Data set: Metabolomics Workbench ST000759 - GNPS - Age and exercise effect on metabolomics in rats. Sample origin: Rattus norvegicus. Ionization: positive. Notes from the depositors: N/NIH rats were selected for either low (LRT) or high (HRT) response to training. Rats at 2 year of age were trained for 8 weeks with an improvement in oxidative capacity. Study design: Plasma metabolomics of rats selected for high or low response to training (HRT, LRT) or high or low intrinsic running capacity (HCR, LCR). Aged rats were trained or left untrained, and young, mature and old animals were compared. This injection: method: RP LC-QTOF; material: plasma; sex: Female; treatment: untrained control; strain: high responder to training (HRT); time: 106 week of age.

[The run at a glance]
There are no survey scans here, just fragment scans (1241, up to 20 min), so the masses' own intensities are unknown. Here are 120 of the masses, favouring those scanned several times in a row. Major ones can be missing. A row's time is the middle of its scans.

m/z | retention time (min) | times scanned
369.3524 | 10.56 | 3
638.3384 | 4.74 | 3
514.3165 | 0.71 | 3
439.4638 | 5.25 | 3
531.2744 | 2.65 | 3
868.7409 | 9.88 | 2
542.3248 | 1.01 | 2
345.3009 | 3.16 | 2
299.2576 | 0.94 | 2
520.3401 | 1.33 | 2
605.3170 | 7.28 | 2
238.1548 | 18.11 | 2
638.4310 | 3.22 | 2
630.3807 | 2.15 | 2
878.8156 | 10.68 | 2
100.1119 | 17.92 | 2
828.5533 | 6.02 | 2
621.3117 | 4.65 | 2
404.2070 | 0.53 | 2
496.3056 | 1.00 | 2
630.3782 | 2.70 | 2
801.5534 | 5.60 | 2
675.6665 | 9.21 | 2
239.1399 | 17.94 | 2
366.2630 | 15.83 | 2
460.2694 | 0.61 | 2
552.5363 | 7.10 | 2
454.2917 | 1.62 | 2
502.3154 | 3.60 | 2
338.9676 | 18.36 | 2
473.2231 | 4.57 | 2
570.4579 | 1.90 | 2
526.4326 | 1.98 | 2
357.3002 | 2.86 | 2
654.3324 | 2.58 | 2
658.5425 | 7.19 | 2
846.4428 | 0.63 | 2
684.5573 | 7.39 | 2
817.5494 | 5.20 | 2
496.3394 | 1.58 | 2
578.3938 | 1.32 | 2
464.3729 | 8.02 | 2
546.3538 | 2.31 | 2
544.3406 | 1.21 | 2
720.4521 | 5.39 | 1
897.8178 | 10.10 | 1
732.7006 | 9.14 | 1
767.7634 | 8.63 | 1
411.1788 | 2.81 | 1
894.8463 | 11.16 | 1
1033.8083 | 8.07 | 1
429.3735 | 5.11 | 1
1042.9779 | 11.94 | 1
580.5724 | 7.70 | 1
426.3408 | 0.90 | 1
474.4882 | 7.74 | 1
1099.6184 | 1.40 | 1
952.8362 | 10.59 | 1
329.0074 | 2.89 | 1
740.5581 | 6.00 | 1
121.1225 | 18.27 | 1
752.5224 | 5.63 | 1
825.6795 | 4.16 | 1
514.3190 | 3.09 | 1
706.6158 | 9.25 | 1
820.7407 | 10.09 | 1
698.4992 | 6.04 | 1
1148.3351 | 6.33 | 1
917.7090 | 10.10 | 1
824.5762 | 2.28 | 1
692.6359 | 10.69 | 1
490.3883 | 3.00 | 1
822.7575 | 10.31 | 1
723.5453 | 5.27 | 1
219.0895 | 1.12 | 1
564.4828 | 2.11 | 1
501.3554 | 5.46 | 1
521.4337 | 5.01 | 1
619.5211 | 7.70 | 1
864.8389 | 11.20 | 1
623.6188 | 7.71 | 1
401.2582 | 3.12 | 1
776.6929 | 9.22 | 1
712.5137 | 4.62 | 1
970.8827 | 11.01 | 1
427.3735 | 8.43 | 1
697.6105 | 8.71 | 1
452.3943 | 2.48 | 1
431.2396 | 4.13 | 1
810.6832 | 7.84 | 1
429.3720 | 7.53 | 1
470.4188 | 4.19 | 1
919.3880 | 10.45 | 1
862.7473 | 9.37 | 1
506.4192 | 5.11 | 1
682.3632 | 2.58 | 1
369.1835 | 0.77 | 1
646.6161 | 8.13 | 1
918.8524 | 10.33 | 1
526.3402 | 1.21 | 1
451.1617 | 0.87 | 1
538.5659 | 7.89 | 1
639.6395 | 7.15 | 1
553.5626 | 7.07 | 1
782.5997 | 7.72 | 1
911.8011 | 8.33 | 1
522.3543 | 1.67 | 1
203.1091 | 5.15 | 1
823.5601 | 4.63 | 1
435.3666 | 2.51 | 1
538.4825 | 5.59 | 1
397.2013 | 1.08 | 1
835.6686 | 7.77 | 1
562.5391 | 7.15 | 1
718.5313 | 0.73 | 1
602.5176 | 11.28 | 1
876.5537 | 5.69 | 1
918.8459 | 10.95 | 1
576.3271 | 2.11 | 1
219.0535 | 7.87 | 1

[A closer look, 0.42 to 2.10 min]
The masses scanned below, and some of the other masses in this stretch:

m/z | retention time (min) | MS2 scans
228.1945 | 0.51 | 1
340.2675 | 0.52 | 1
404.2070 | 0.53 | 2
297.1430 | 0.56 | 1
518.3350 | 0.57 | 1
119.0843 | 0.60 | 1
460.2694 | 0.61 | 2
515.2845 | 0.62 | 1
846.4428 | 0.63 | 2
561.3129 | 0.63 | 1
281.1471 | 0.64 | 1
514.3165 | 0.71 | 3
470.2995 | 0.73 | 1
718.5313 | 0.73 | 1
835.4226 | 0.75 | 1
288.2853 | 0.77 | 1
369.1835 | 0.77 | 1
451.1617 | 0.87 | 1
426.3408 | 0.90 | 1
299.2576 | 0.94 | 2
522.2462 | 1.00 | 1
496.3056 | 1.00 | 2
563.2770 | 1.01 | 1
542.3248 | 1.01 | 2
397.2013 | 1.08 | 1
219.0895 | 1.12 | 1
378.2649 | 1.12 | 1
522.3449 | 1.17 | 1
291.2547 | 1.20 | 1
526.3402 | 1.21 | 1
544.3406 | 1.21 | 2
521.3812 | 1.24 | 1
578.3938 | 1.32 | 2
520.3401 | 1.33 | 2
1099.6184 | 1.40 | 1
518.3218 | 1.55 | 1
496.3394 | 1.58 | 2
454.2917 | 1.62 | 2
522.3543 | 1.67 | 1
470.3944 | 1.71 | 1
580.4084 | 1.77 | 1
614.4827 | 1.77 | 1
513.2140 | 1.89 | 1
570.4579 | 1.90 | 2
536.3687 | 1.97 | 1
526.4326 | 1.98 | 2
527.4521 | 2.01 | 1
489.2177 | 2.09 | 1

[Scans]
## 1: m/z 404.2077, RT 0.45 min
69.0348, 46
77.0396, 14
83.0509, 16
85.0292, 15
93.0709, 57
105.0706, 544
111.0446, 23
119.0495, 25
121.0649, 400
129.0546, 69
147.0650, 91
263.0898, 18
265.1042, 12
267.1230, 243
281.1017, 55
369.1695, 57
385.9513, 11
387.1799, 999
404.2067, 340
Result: Ion C22H30NO6+, likely [M+NH4]+ of C22H26O6; structure open. (p = 0.99).
Peak assignments: m/z 404.2067 C22H30NO6+ precursor; m/z 387.1799 C22H27O6+; m/z 369.1695 C22H25O5+; m/z 281.1017 C14H17O6+; m/z 267.1230 C14H19O5+; m/z 147.0650 C6H11O4+; m/z 129.0546 C6H9O3+; m/z 121.0649 C8H9O+; m/z 105.0706 C8H9+; m/z 93.0709 C7H9+
Structure candidates for C22H26O6 [M+NH4]+, most likely first: Cc1ccc(C2OC3COC(c4ccc(C)cc4)OC3C(C(O)CO)O2)cc1 0.47; Cc1cccc(C2OC3COC(c4cccc(C)c4)OC3C(C(O)CO)O2)c1 0.06; Cc1ccccc1C1OC2COC(c3ccccc3C)OC2C(C(O)CO)O1 0.05; Cc1ccc(C2OCC(C3OC(c4ccc(C)cc4)OC3C(O)CO)O2)cc1 0.04; not listed 0.38

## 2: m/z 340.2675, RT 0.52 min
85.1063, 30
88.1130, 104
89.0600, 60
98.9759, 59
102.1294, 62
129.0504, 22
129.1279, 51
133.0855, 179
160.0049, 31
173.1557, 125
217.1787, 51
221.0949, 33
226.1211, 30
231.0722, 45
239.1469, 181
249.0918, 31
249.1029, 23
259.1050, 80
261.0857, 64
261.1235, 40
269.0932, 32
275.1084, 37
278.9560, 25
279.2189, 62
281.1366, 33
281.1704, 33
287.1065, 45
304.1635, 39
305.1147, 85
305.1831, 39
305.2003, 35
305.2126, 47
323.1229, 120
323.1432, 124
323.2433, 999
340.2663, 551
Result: By mass alone: 129.1279 C8H17O+, 89.0600 C4H9O2+, 88.1130 C5H14N+.

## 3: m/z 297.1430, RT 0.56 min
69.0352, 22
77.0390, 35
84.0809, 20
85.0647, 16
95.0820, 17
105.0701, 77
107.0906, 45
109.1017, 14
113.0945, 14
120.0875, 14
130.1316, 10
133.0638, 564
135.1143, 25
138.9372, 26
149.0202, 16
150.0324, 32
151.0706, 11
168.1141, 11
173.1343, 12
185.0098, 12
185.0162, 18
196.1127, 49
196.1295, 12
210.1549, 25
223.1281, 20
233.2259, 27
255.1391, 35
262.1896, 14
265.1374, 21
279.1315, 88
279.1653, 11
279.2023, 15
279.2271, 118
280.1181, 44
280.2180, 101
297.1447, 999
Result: Losses from the precursor: H2O to 279.1315. By mass alone: 105.0701 C8H9+, 77.0390 C6H5+. Formula candidates: C12H22N2NaO5+, score 0.16.

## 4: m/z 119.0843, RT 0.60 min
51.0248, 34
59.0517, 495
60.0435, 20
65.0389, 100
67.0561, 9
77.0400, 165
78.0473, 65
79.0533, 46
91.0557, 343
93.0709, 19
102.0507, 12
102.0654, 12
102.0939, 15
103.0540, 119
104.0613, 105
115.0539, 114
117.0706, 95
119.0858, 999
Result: By mass alone: 117.0706 C9H9+, 103.0540 C8H7+, 65.0389 C5H5+.

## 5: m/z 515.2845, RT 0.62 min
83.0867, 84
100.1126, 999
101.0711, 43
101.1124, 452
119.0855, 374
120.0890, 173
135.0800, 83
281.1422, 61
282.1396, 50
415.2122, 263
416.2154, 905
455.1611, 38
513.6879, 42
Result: By mass alone: 119.0855 C9H11+, 100.1126 C6H14N+.

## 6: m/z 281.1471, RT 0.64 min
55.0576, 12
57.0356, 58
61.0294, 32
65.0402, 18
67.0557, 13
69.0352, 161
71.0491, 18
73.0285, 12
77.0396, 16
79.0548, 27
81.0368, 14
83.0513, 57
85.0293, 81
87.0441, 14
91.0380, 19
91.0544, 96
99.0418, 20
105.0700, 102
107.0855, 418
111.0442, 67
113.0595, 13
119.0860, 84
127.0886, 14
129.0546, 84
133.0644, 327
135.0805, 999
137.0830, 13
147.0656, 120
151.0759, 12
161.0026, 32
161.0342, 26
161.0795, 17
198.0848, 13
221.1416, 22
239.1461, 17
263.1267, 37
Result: By mass alone: 107.0855 C8H11+, 85.0293 C4H5O2+.

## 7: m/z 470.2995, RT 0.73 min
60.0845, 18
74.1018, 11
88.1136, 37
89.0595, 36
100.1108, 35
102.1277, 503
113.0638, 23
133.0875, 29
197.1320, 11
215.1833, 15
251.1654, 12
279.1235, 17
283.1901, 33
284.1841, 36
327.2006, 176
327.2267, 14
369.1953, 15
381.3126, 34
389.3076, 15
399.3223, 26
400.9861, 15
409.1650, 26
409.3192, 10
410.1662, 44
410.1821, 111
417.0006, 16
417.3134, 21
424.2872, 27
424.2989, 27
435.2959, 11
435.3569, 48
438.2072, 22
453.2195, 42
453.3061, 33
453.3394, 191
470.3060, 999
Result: By mass alone: 102.1277 C6H16N+, 89.0595 C4H9O2+.

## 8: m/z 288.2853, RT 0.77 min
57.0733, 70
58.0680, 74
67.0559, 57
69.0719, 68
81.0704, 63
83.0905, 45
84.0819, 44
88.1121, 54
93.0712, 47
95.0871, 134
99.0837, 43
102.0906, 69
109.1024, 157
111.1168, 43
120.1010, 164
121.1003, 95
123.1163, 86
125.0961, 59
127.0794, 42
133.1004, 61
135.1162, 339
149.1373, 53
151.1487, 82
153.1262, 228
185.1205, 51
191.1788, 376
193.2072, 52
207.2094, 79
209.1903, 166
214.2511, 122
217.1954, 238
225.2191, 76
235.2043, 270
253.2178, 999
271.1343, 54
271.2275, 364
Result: By mass alone: 88.1121 C5H14N+, 81.0704 C6H9+.

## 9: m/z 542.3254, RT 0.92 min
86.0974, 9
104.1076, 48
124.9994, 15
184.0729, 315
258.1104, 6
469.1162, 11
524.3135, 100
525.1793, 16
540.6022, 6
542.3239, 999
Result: Lipid: LPC 20:5 (C28H48NO7P, [M+H]+).
Peak assignments: m/z 542.3239 C28H49NO7P+ precursor; m/z 524.3135 C28H47NO6P+; m/z 184.0729 C5H15NO4P+; m/z 124.9994 C2H6O4P+; m/z 104.1076 C5H14NO+

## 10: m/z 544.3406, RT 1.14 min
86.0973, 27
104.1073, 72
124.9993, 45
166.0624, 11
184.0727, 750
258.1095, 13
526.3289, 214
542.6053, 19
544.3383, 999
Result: Lipid: LPC 20:4 (C28H50NO7P, [M+H]+).
Peak assignments: m/z 544.3383 C28H51NO7P+ precursor; m/z 526.3289 C28H49NO6P+; m/z 184.0727 C5H15NO4P+; m/z 124.9993 C2H6O4P+; m/z 104.1073 C5H14NO+

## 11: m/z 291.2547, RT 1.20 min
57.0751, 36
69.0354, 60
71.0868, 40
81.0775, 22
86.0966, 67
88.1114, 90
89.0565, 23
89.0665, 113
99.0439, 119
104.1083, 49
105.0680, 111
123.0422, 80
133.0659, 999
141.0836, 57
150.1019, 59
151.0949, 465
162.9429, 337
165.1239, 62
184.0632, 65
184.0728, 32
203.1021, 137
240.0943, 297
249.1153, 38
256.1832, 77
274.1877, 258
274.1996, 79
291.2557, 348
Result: By mass alone: 88.1114 C5H14N+, 86.0966 C5H12N+.

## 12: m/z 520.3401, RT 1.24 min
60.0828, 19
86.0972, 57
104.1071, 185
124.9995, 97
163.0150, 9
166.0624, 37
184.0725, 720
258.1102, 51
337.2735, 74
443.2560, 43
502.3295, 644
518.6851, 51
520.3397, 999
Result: Fragments are those of a lysophosphatidylcholine. Mass fits LPC 18:2, C26H50NO7P, as [M+H]+.
Peak assignments: m/z 520.3397 C26H51NO7P+ precursor; m/z 502.3295 C26H49NO6P+; m/z 443.2560 C23H40O6P+; m/z 337.2735 C21H37O3+; m/z 258.1102 C8H21NO6P+; m/z 184.0725 C5H15NO4P+; m/z 166.0624 C5H13NO3P+; m/z 124.9995 C2H6O4P+; m/z 104.1071 C5H14NO+; m/z 86.0972 C5H12N+

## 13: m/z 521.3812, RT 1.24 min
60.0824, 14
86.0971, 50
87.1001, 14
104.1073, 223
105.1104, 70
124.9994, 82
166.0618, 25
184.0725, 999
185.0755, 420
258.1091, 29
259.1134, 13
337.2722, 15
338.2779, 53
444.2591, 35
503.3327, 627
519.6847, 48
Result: By mass alone: 104.1073 C5H14NO+, 86.0971 C5H12N+. Commonly read as 104.1073 (choline), though other structures fit.

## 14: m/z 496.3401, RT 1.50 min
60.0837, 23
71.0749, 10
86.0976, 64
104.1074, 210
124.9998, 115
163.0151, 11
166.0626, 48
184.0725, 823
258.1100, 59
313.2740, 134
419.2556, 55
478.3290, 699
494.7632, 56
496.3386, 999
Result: Fragments are those of a lysophosphatidylcholine. Mass fits LPC 16:0, C24H50NO7P, as [M+H]+.
Peak assignments: m/z 496.3386 C24H51NO7P+ precursor; m/z 478.3290 C24H49NO6P+; m/z 419.2556 C21H40O6P+; m/z 313.2740 C19H37O3+; m/z 258.1100 C8H21NO6P+; m/z 184.0725 C5H15NO4P+; m/z 166.0626 C5H13NO3P+; m/z 124.9998 C2H6O4P+; m/z 104.1074 C5H14NO+

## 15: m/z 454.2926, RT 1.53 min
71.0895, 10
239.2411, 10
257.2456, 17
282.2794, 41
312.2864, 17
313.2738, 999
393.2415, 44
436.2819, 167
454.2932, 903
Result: LPE 16:0, C21H44NO7P, [M+H]+; lysophosphatidylethanolamine by its class-specific fragments. The spectrum gives chain length, not branching or attachment site.
Peak assignments: m/z 454.2932 C21H45NO7P+ precursor; m/z 436.2819 C21H43NO6P+; m/z 393.2415 C19H38O6P+; m/z 313.2738 C19H37O3+; m/z 282.2794 C18H36NO+

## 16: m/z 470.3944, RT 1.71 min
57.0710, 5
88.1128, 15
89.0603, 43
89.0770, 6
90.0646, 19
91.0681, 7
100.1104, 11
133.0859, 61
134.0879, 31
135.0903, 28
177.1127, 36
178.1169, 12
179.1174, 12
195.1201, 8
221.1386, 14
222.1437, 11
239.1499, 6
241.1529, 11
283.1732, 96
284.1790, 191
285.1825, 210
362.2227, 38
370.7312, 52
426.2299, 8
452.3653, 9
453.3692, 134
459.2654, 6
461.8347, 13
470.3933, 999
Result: Losses from the precursor: NH3 to 453.3692. By mass alone: 89.0603 C4H9O2+, 88.1128 C5H14N+. Commonly read as 89.0603 (polyethylene glycol unit), though other structures fit.

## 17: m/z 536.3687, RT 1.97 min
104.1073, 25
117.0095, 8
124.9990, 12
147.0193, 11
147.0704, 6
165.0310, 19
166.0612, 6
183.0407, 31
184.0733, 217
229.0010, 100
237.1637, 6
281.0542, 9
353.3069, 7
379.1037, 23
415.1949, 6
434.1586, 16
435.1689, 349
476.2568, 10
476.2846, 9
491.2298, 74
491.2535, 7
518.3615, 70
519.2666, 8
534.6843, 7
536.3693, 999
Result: Composition C27H55NO7P+; not identified further.

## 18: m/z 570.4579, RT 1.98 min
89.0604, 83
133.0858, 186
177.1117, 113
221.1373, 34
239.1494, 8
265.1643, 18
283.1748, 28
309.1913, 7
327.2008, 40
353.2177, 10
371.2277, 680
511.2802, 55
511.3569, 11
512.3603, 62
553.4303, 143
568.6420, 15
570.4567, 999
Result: Ion C29H64NO9+, likely [M+NH4]+ of C29H60O9; structure open. (p = 0.96).
Peak assignments: m/z 570.4567 C29H64NO9+ precursor; m/z 553.4303 C29H61O9+; m/z 371.2277 C16H35O9+; m/z 327.2008 C14H31O8+; m/z 283.1748 C12H27O7+; m/z 221.1373 C10H21O5+; m/z 177.1117 C8H17O4+; m/z 133.0858 C6H13O3+; m/z 89.0604 C4H9O2+
Structure candidates for C29H60O9 [M+NH4]+, most likely first: CCCCCCCCCCCC(C)OCCOCCOCCOCCOCCOCCOCCOCCO 0.23; CCCCCCCCCCCCCOCCOCCOCCOCCOCCOCCOCCOCCO 0.06; CCCCCCC(CCCCCC)OCCOCCOCCOCCOCCOCCOCCOCCO (in silico) 0.03; not listed 0.68

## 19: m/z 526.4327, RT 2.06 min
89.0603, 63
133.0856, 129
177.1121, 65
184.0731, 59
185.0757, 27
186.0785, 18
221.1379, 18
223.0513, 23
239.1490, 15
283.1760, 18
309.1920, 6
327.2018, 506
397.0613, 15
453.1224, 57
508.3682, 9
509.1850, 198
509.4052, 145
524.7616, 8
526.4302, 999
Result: Ion C27H60NO8+, likely [M+NH4]+ of C27H56O8; structure open. (p = 0.91). Likely class: Organooxygen compounds.
Peak assignments: m/z 526.4302 C27H60NO8+ precursor; m/z 509.4052 C27H57O8+; m/z 327.2018 C14H31O8+

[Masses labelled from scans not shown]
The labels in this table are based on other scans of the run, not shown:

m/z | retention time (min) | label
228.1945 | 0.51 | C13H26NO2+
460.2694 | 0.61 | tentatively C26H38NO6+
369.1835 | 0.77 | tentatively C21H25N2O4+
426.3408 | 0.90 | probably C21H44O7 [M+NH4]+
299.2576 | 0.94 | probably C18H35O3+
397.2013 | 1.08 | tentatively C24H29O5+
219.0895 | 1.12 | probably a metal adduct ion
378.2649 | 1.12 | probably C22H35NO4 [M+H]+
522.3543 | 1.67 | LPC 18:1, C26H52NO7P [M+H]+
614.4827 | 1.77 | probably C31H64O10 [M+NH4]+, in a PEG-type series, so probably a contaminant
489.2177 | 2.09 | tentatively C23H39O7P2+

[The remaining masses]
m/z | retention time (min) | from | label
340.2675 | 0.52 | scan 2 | not assigned
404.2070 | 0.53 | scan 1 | probably C22H26O6 [M+NH4]+
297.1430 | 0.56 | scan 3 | not assigned
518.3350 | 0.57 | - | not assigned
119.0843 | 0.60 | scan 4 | not assigned
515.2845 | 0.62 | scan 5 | not assigned
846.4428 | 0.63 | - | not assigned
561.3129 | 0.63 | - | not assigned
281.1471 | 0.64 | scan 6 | not assigned
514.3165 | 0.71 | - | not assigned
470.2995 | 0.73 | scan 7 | not assigned
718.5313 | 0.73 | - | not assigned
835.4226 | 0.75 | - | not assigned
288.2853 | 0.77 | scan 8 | not assigned
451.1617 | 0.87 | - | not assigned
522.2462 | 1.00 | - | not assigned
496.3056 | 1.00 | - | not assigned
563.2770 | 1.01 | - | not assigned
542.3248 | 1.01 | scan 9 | LPC 20:5, C28H48NO7P [M+H]+
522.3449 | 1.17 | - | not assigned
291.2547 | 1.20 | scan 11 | not assigned
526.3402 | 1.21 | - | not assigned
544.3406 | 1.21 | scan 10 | LPC 20:4, C28H50NO7P [M+H]+
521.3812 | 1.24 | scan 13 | not assigned
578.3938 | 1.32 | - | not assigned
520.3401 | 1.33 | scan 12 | LPC 18:2, C26H50NO7P [M+H]+
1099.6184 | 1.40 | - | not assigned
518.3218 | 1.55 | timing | probably [M+Na]+ of the molecule that gives 496.3394 (LPC 16:0)
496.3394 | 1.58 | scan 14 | LPC 16:0, C24H50NO7P [M+H]+
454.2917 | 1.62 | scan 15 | LPE 16:0, C21H44NO7P [M+H]+
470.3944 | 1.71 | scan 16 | not assigned
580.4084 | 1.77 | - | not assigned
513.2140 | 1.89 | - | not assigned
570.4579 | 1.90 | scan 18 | probably C29H60O9 [M+NH4]+, in a PEG-type series, so probably a contaminant
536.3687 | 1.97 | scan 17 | probably C27H55NO7P+
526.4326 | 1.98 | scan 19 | probably C27H56O8 [M+NH4]+, in a PEG-type series, so probably a contaminant
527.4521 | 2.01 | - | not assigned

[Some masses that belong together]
- At 1.58 min, 2 masses probably come from one molecule, LPC 16:0 (C24H50NO7P): 496.3394 [M+H]+ and 518.3218 [M+Na]+.